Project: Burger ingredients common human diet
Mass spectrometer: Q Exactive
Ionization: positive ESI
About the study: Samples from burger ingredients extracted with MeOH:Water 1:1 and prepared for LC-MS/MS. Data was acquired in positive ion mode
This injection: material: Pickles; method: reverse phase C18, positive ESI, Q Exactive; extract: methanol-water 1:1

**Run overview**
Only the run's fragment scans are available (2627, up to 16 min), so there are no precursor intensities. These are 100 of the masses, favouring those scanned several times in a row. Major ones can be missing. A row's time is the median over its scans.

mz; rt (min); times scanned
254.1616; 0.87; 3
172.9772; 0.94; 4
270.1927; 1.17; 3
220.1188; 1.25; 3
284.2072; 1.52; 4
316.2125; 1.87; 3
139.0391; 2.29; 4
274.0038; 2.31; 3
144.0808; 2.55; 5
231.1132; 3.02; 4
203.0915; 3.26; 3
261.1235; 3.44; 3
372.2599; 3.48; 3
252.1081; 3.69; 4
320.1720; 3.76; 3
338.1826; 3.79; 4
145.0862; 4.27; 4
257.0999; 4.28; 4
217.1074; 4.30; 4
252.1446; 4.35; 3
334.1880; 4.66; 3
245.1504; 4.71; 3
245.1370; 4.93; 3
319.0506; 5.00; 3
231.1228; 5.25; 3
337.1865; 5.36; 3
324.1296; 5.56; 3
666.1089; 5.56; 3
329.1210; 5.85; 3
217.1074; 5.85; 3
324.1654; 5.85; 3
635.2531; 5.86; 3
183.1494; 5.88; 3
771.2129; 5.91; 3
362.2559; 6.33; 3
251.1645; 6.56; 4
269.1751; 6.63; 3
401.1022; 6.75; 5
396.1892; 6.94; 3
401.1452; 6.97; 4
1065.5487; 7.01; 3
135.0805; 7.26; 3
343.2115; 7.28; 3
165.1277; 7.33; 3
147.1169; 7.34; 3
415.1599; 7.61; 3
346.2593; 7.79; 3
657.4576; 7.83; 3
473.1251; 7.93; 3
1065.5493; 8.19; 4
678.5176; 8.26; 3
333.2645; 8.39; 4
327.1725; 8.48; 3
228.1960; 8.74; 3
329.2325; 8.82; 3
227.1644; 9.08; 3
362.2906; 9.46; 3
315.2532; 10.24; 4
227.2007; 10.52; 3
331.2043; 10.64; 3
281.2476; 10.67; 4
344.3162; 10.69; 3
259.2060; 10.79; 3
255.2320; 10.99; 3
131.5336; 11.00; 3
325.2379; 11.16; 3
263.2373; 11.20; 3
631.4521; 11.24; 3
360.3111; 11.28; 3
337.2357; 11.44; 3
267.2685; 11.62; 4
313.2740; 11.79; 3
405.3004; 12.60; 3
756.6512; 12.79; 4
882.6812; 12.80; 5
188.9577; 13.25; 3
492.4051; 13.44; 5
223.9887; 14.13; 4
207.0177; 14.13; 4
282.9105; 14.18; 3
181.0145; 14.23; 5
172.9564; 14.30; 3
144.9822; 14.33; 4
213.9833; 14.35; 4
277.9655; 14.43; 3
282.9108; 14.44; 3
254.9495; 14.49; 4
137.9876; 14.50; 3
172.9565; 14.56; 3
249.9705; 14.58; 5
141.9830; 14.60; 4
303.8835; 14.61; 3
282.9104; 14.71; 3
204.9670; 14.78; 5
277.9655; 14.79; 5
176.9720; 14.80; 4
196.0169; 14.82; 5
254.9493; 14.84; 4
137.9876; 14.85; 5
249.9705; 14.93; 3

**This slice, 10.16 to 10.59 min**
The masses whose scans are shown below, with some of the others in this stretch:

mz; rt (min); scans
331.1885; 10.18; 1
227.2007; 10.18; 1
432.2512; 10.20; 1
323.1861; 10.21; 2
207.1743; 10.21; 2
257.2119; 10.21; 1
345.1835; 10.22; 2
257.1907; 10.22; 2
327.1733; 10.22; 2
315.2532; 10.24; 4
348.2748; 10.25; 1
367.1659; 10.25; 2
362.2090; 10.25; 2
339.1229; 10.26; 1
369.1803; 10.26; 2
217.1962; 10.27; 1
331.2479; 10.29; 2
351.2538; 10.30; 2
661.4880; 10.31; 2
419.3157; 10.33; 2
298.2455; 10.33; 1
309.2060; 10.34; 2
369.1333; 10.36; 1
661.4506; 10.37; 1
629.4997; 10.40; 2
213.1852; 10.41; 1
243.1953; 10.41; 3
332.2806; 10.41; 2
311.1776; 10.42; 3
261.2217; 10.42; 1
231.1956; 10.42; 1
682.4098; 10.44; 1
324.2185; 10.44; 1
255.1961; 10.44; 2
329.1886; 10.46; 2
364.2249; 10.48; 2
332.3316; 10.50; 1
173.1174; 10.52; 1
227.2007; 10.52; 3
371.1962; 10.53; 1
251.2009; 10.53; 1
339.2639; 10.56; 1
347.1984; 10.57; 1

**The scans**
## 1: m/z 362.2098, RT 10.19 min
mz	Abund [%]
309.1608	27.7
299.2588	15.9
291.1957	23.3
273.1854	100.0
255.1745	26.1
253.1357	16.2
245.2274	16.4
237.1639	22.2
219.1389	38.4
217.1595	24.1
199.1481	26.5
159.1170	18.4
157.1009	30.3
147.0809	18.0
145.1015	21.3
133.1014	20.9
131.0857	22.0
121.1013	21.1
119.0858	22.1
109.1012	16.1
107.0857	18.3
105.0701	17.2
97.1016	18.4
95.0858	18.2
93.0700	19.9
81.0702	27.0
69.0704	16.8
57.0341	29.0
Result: By mass alone: 157.1009 C12H13+, 131.0857 C10H11+, 119.0858 C9H11+, 81.0702 C6H9+, 57.0341 C3H5O+. Ranked ion formulas (unconfirmed): C17H33NO5P+ 0.39.

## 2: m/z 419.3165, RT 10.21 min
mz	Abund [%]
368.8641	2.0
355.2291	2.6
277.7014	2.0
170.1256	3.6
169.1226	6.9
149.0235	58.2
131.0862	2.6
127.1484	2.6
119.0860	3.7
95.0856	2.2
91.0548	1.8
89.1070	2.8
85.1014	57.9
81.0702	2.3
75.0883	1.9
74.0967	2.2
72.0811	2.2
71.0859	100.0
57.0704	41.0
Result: Assigned product ions: 149.0235 C8H5O3+, 71.0859 C5H11+. The ion is best explained as C26H43O4+.

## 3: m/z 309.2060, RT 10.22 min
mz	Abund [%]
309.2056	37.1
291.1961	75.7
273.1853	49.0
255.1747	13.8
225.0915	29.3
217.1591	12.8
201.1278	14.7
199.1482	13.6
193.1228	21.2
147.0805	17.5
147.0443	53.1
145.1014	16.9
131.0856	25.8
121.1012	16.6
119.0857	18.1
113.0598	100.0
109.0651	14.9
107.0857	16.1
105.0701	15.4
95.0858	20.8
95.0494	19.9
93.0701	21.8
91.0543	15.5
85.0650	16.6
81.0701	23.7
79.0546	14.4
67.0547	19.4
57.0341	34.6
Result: Assigned product ions: 291.1961 C18H27O3+, 147.0443 C9H7O2+, 113.0598 C6H9O2+. Composition C18H29O4+; not identified further. (p = 1.00)

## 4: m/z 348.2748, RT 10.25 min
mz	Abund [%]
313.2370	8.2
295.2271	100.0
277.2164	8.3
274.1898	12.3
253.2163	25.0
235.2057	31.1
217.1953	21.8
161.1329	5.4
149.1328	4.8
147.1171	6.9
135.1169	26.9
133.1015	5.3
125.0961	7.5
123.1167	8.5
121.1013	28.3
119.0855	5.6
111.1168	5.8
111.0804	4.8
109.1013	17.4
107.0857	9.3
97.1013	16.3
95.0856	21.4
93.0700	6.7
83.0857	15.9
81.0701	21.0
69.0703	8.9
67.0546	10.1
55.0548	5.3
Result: Likely formula C18H34O5 ([M+NH4]+, ion C18H38NO5+). (p = 0.98)

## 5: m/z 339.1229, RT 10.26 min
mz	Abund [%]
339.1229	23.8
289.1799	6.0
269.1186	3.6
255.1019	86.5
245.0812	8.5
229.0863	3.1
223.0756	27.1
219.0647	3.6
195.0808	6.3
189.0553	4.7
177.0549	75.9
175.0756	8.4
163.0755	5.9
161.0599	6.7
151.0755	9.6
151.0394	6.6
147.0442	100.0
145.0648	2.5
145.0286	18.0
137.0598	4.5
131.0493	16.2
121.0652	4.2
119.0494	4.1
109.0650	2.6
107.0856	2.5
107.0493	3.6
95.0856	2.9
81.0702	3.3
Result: Marker ions: 177.0549 feruloyl acylium, 147.0442 coumaroyl acylium. Level 2: Demethoxycurcumin | C20H18O5 | [M+H]+ | COc1cc(C=CC(=O)CC(=O)C=Cc2ccc(O)cc2)ccc1O

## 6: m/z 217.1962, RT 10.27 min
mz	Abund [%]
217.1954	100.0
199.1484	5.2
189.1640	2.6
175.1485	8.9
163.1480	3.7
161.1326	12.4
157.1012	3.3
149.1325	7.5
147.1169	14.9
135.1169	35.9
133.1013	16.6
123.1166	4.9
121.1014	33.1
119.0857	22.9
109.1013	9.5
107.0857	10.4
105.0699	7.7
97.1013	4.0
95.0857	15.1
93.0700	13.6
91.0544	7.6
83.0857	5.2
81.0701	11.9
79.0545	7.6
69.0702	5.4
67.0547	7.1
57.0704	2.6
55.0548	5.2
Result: Composition C16H25+; not identified further. (p = 1.00)

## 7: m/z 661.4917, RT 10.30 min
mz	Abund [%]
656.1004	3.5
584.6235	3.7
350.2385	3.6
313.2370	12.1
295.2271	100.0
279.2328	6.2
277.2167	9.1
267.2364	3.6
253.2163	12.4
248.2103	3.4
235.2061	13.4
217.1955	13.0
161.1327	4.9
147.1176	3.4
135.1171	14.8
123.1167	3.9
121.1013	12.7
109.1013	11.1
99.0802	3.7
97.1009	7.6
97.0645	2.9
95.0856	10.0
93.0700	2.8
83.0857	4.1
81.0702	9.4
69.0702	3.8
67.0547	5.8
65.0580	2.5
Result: Elutes with scan 4, and together they fit one molecule, C18H34O5, as [M+NH4]+ there and [2M+H]+ here. So this ion is probably C36H69O10+.

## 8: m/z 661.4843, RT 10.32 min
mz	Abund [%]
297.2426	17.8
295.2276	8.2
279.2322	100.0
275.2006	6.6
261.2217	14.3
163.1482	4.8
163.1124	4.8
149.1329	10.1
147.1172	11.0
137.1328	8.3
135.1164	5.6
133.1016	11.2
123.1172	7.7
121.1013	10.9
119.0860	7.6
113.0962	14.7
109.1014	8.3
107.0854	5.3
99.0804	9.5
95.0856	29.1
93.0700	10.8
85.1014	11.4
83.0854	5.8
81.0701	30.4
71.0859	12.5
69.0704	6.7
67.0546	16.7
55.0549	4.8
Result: Comes out with scan 4, and the two masses fit one molecule, C18H34O5, as [M+NH4]+ there and [2M+H]+ here. Without that clue: Ranked ion formulas (unconfirmed): C43H65O5+ 0.59. The first would be C43H64O5 as [M+H]+. Under C43H65O5+: assigned ions: 297.2426 C18H33O3+, 279.2322 C18H31O2+, 95.0856 C7H11+, 81.0701 C6H9+.

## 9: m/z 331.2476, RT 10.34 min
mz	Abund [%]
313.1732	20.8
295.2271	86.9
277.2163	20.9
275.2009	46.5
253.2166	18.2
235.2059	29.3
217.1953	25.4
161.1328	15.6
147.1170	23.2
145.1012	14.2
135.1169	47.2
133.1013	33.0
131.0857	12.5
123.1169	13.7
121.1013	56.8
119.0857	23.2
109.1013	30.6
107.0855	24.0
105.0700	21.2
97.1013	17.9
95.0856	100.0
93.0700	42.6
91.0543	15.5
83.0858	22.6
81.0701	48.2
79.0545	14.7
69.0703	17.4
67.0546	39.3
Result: Comes out with scan 4, and the two masses fit one molecule, C18H34O5, as [M+NH4]+ there and [M+H]+ here. The ion is then C18H35O5+.

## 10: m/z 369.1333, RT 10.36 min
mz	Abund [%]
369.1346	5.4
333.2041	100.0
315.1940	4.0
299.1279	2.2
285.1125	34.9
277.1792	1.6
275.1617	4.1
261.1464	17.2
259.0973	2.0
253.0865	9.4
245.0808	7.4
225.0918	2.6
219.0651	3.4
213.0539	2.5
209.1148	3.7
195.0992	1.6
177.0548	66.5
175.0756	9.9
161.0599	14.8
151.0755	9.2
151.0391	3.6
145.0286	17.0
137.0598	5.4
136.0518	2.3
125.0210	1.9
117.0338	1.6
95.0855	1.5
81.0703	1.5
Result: Fragments: 285.1125 C17H17O4+, 253.0865 C16H13O3+, 177.0548 C10H9O3+, 175.0756 C11H11O2+, 161.0599 C10H9O2+, 145.0286 C9H5O2+. Composition C21H21O6+; not identified further. (p = 1.00)

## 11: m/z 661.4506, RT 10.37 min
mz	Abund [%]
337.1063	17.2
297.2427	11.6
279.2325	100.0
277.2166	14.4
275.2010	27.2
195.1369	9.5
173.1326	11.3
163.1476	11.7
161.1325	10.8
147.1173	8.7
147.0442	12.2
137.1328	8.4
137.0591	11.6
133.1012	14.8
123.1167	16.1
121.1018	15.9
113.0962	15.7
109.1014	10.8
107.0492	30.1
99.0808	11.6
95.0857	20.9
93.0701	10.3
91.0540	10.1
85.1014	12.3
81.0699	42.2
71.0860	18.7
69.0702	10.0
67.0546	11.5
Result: By mass alone: 123.1167 C9H15+, 107.0492 C7H7O+, 95.0857 C7H11+, 81.0699 C6H9+, 71.0860 C5H11+. Ranked ion formulas (unconfirmed): C35H65O11+ 0.16.

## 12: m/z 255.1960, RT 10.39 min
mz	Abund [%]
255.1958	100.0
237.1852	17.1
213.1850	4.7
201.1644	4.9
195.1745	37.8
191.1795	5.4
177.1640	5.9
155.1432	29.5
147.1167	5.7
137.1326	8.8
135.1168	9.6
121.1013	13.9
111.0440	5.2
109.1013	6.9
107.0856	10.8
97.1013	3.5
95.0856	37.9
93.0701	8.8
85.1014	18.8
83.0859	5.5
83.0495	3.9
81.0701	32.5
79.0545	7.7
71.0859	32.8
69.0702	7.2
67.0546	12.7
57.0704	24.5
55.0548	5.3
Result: Assigned ions: 95.0856 C7H11+, 71.0859 C5H11+. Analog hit: 8-hydroxy-8-(3-octyloxiran-2-yl)octanoic acid | CCCCCCCCC1OC1C(O)CCCCCCC(=O)O | [M+H-H2O]+ | delta -42.0470 | -C3H6. That gives C15H27O3+. The link is tentative.

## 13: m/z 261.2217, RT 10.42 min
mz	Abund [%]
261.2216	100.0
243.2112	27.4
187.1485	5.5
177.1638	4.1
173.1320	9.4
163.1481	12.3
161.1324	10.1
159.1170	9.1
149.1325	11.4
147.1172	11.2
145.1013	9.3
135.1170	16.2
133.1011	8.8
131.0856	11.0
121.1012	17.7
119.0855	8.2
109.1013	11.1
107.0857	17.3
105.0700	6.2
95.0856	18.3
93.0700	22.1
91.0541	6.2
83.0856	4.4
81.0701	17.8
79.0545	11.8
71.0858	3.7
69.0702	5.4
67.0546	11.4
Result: Assigned ions: 243.2112 C18H27+, 163.1481 C12H19+, 107.0857 C8H11+, 95.0856 C7H11+, 93.0700 C7H9+, 81.0701 C6H9+. Composition C18H29O+; not identified further. (p = 1.00)

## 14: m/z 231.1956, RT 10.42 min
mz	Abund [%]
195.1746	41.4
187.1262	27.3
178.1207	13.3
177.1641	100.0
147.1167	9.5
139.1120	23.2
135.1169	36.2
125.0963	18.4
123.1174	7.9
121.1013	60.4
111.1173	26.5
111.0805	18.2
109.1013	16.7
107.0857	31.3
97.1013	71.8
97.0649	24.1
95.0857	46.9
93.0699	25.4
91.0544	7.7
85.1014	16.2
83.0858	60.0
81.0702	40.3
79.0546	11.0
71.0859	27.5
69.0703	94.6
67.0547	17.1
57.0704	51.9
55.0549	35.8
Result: Peaks explained: 177.1641 C13H21+, 69.0703 C5H9+. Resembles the [M+H]+ spectrum of 12-Hydroxy lauric acid (O=C(O)CCCCCCCCCCCO, m/z 217.1798); the precursor differs by +CH2. Ion C13H27O3+, neutral C13H26O3. Suggests one more CH2 (methylated form or homolog). The scaffold is a hypothesis.

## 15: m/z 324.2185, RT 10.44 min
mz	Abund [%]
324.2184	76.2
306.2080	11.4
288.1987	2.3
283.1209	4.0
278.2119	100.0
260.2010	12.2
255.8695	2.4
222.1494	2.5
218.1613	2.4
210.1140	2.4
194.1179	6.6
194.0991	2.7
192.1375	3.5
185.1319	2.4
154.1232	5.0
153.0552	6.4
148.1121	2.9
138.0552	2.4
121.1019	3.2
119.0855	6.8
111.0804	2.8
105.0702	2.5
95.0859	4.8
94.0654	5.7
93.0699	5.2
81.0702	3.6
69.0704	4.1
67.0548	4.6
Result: Assigned product ions: 278.2119 C17H28NO2+, 260.2010 C17H26NO+, 194.1179 C11H16NO2+, 119.0855 C9H11+. Likely formula C18H29NO4 ([M+H]+, ion C18H30NO4+). (p = 0.92)

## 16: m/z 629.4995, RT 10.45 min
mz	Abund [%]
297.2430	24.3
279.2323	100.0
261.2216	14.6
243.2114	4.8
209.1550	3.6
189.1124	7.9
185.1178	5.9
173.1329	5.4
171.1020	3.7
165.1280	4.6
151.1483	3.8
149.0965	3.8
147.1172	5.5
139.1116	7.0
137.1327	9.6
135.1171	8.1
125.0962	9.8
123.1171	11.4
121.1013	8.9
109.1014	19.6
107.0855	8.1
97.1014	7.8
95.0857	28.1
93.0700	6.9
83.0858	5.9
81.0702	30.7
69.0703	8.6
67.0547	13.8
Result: Assigned product ions: 279.2323 C18H31O2+, 95.0857 C7H11+, 81.0702 C6H9+. Composition C36H69O8+; not identified further. (p = 0.99)

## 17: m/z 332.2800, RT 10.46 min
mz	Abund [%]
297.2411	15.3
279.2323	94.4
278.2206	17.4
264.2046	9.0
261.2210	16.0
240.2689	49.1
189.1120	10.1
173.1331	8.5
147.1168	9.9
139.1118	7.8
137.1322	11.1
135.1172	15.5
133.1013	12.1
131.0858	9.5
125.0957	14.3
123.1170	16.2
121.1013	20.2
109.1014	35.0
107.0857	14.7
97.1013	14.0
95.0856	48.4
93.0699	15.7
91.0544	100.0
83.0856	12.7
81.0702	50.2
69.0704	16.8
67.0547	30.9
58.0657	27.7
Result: Peaks explained: 279.2323 C18H31O2+, 91.0544 C7H7+, 81.0702 C6H9+. Composition C18H38NO4+; not identified further. (p = 0.99)

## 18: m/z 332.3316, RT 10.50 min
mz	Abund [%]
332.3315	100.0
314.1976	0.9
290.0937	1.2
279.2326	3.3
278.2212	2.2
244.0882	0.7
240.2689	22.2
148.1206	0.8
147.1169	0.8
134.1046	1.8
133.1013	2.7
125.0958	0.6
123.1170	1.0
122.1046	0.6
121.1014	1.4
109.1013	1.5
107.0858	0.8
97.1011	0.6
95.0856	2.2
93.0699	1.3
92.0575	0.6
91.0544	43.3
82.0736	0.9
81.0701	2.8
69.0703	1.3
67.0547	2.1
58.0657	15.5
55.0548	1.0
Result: Peaks explained: 240.2689 C16H34N+, 91.0544 C7H7+. Benzyl-dimethyl-tetradecylammonium, CCCCCCCCCCCCCC[N+](C)(C)Cc1ccccc1 or a close isomer (C23H42N, [M]+). (p = 0.93)

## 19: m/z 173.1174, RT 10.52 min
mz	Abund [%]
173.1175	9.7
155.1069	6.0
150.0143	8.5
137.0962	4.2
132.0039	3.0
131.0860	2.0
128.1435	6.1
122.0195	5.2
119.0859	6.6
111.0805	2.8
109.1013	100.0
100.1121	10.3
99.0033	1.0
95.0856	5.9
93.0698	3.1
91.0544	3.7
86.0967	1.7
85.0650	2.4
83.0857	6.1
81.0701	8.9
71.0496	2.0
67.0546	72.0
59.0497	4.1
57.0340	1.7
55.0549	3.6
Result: Fragment formulas: 109.1013 C8H13+, 81.0701 C6H9+, 67.0546 C5H7+. Composition C9H17O3+; not identified further. (p = 1.00)

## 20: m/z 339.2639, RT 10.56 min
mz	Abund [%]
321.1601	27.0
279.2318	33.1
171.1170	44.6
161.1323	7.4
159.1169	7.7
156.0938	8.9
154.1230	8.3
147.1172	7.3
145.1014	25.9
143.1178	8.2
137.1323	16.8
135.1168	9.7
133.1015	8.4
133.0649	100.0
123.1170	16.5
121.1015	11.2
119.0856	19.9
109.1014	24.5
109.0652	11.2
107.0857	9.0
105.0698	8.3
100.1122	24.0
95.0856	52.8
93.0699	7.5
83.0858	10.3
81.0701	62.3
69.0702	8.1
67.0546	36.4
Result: By mass alone: 109.1014 C8H13+, 100.1122 C6H14N+, 95.0856 C7H11+, 81.0701 C6H9+, 67.0546 C5H7+. Ranked ion formulas (unconfirmed): C19H35N2O3+ 0.48.

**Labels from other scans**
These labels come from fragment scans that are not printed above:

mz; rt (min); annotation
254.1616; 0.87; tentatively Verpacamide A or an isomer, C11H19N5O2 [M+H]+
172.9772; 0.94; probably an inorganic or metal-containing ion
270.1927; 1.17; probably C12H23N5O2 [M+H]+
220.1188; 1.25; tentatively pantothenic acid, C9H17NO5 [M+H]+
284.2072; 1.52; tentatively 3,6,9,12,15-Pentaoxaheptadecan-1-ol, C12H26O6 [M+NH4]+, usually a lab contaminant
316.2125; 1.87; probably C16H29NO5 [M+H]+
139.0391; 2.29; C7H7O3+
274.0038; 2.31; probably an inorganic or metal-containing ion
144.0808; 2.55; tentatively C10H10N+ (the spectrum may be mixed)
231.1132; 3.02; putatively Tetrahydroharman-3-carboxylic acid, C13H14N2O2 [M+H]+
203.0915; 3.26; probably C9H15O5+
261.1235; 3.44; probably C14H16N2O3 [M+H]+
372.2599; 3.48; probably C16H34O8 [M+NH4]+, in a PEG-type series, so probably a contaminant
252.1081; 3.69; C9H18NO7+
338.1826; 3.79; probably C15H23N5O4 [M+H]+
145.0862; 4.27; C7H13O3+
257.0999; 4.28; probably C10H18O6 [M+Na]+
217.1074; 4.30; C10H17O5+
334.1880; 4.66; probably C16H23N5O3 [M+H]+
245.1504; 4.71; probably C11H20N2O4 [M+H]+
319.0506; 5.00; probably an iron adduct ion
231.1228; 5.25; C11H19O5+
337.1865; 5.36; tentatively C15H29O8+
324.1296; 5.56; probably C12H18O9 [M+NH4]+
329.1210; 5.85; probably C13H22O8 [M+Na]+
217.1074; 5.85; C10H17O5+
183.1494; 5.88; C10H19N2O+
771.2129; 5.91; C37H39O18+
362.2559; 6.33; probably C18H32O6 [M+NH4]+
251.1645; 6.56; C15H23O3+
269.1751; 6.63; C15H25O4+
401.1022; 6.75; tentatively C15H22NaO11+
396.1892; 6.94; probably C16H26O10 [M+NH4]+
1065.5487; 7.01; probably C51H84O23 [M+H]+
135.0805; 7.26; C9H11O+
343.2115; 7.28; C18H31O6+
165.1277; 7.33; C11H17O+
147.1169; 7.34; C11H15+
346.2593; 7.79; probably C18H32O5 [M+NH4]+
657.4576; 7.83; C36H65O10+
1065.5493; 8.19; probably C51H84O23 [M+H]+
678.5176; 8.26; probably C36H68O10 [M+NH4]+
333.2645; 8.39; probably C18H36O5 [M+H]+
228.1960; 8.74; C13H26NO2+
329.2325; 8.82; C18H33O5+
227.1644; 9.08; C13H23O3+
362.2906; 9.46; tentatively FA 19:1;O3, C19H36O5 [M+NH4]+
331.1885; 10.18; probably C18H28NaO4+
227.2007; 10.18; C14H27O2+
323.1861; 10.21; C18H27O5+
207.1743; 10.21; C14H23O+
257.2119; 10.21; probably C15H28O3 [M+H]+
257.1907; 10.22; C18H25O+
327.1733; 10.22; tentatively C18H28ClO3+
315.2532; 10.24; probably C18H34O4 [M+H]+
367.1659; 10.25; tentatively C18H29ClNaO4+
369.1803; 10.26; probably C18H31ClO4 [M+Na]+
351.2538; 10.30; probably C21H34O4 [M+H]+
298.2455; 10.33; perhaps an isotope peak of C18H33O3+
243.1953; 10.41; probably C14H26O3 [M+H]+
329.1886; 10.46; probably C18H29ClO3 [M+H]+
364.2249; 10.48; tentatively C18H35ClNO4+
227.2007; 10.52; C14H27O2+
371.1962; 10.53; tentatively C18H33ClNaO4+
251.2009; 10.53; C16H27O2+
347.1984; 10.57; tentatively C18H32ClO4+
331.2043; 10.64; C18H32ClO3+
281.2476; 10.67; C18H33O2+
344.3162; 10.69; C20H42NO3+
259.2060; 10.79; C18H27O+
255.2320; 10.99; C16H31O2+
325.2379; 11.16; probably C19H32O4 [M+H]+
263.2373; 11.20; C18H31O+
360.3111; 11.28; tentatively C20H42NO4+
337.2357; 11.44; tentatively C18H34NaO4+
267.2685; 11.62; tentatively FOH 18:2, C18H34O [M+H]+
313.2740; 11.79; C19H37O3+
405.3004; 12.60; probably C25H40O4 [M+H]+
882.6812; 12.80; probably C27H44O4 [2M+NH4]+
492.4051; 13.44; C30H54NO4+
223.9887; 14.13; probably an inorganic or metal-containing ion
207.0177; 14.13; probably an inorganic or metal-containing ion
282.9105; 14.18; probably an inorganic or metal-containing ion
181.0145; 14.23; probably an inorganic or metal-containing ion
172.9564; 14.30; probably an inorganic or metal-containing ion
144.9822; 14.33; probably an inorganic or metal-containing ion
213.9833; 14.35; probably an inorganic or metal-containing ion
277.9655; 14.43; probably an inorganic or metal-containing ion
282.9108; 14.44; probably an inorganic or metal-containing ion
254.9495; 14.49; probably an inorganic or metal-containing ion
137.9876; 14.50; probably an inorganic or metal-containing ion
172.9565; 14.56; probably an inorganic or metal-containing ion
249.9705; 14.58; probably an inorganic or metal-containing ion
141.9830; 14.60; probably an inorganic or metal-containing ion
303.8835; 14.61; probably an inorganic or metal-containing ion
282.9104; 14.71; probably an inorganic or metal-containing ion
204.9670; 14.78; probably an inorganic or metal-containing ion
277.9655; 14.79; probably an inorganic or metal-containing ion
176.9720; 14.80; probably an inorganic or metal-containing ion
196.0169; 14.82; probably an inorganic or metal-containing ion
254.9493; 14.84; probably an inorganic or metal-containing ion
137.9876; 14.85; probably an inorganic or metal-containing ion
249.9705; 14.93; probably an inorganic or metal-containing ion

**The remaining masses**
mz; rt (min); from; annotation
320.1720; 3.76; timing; probably [M+H-H2O]+ of the molecule that gives 338.1826 (C15H23N5O4)
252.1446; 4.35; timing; probably [M+NH4]+ of the molecule that gives 257.0999 (C10H18O6)
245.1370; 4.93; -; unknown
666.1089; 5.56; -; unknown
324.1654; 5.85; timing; probably [M+NH4]+ of the molecule that gives 329.1210 (C13H22O8)
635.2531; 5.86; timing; probably [2M+Na]+ of the molecule that gives 329.1210 (C13H22O8)
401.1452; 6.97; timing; probably [M+Na]+ of the molecule that gives 396.1892 (C16H26O10)
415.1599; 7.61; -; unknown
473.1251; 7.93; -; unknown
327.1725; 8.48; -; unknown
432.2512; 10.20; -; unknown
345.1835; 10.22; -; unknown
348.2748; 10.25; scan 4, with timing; probably [M+NH4]+ of the molecule that gives 331.2479 (C18H34O5)
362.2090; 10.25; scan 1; unknown
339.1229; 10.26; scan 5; putatively Demethoxycurcumin, C20H18O5 [M+H]+
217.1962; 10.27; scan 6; C16H25+
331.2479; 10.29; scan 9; probably C18H34O5 [M+H]+
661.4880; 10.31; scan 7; probably C18H34O5 [2M+H]+
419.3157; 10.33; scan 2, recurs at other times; C26H43O4+ (perhaps background, or a peak's tail)
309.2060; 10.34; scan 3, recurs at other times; C18H29O4+ (perhaps background, or a peak's tail)
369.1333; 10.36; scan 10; C21H21O6+
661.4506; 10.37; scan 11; unknown
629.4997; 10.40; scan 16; C36H69O8+
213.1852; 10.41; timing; probably [M+H-H2O]+ of the molecule that gives 231.1956 (C13H26O3)
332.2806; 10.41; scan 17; C18H38NO4+
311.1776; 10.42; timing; probably [M+H-H2O]+ of the molecule that gives 329.1886 (C18H29ClO3)
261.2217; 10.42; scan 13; C18H29O+
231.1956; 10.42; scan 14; probably C13H26O3 [M+H]+
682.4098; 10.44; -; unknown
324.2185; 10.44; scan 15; probably C18H29NO4 [M+H]+
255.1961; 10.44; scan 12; C15H27O3+
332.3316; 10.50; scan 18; Benzyl-dimethyl-tetradecylammonium or an isomer, C23H42N [M]+, usually a lab contaminant
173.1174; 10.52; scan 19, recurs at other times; C9H17O3+ (perhaps background, or a peak's tail)
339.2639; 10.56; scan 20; unknown
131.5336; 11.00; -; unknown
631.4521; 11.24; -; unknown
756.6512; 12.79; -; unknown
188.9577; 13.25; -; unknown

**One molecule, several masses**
- At 3.79 min, 2 masses probably come from one molecule, C15H23N5O4: 338.1826 [M+H]+ and 320.1720 [M+H-H2O]+.
- At 4.28 min, 2 masses probably come from one molecule, C10H18O6: 257.0999 [M+Na]+ and 252.1446 [M+NH4]+.
- At 5.85 min, 3 masses probably come from one molecule, C13H22O8: 329.1210 [M+Na]+, 324.1654 [M+NH4]+ and 635.2531 [2M+Na]+.
- At 6.94 min, 2 masses probably come from one molecule, C16H26O10: 396.1892 [M+NH4]+ and 401.1452 [M+Na]+.
- At 10.29 min, 2 masses probably come from one molecule, C18H34O5: 331.2479 [M+H]+ and 348.2748 [M+NH4]+.
- At 10.42 min, 2 masses probably come from one molecule, C13H26O3: 231.1956 [M+H]+ and 213.1852 [M+H-H2O]+.
- At 10.46 min, 2 masses probably come from one molecule, C18H29ClO3: 329.1886 [M+H]+ and 311.1776 [M+H-H2O]+.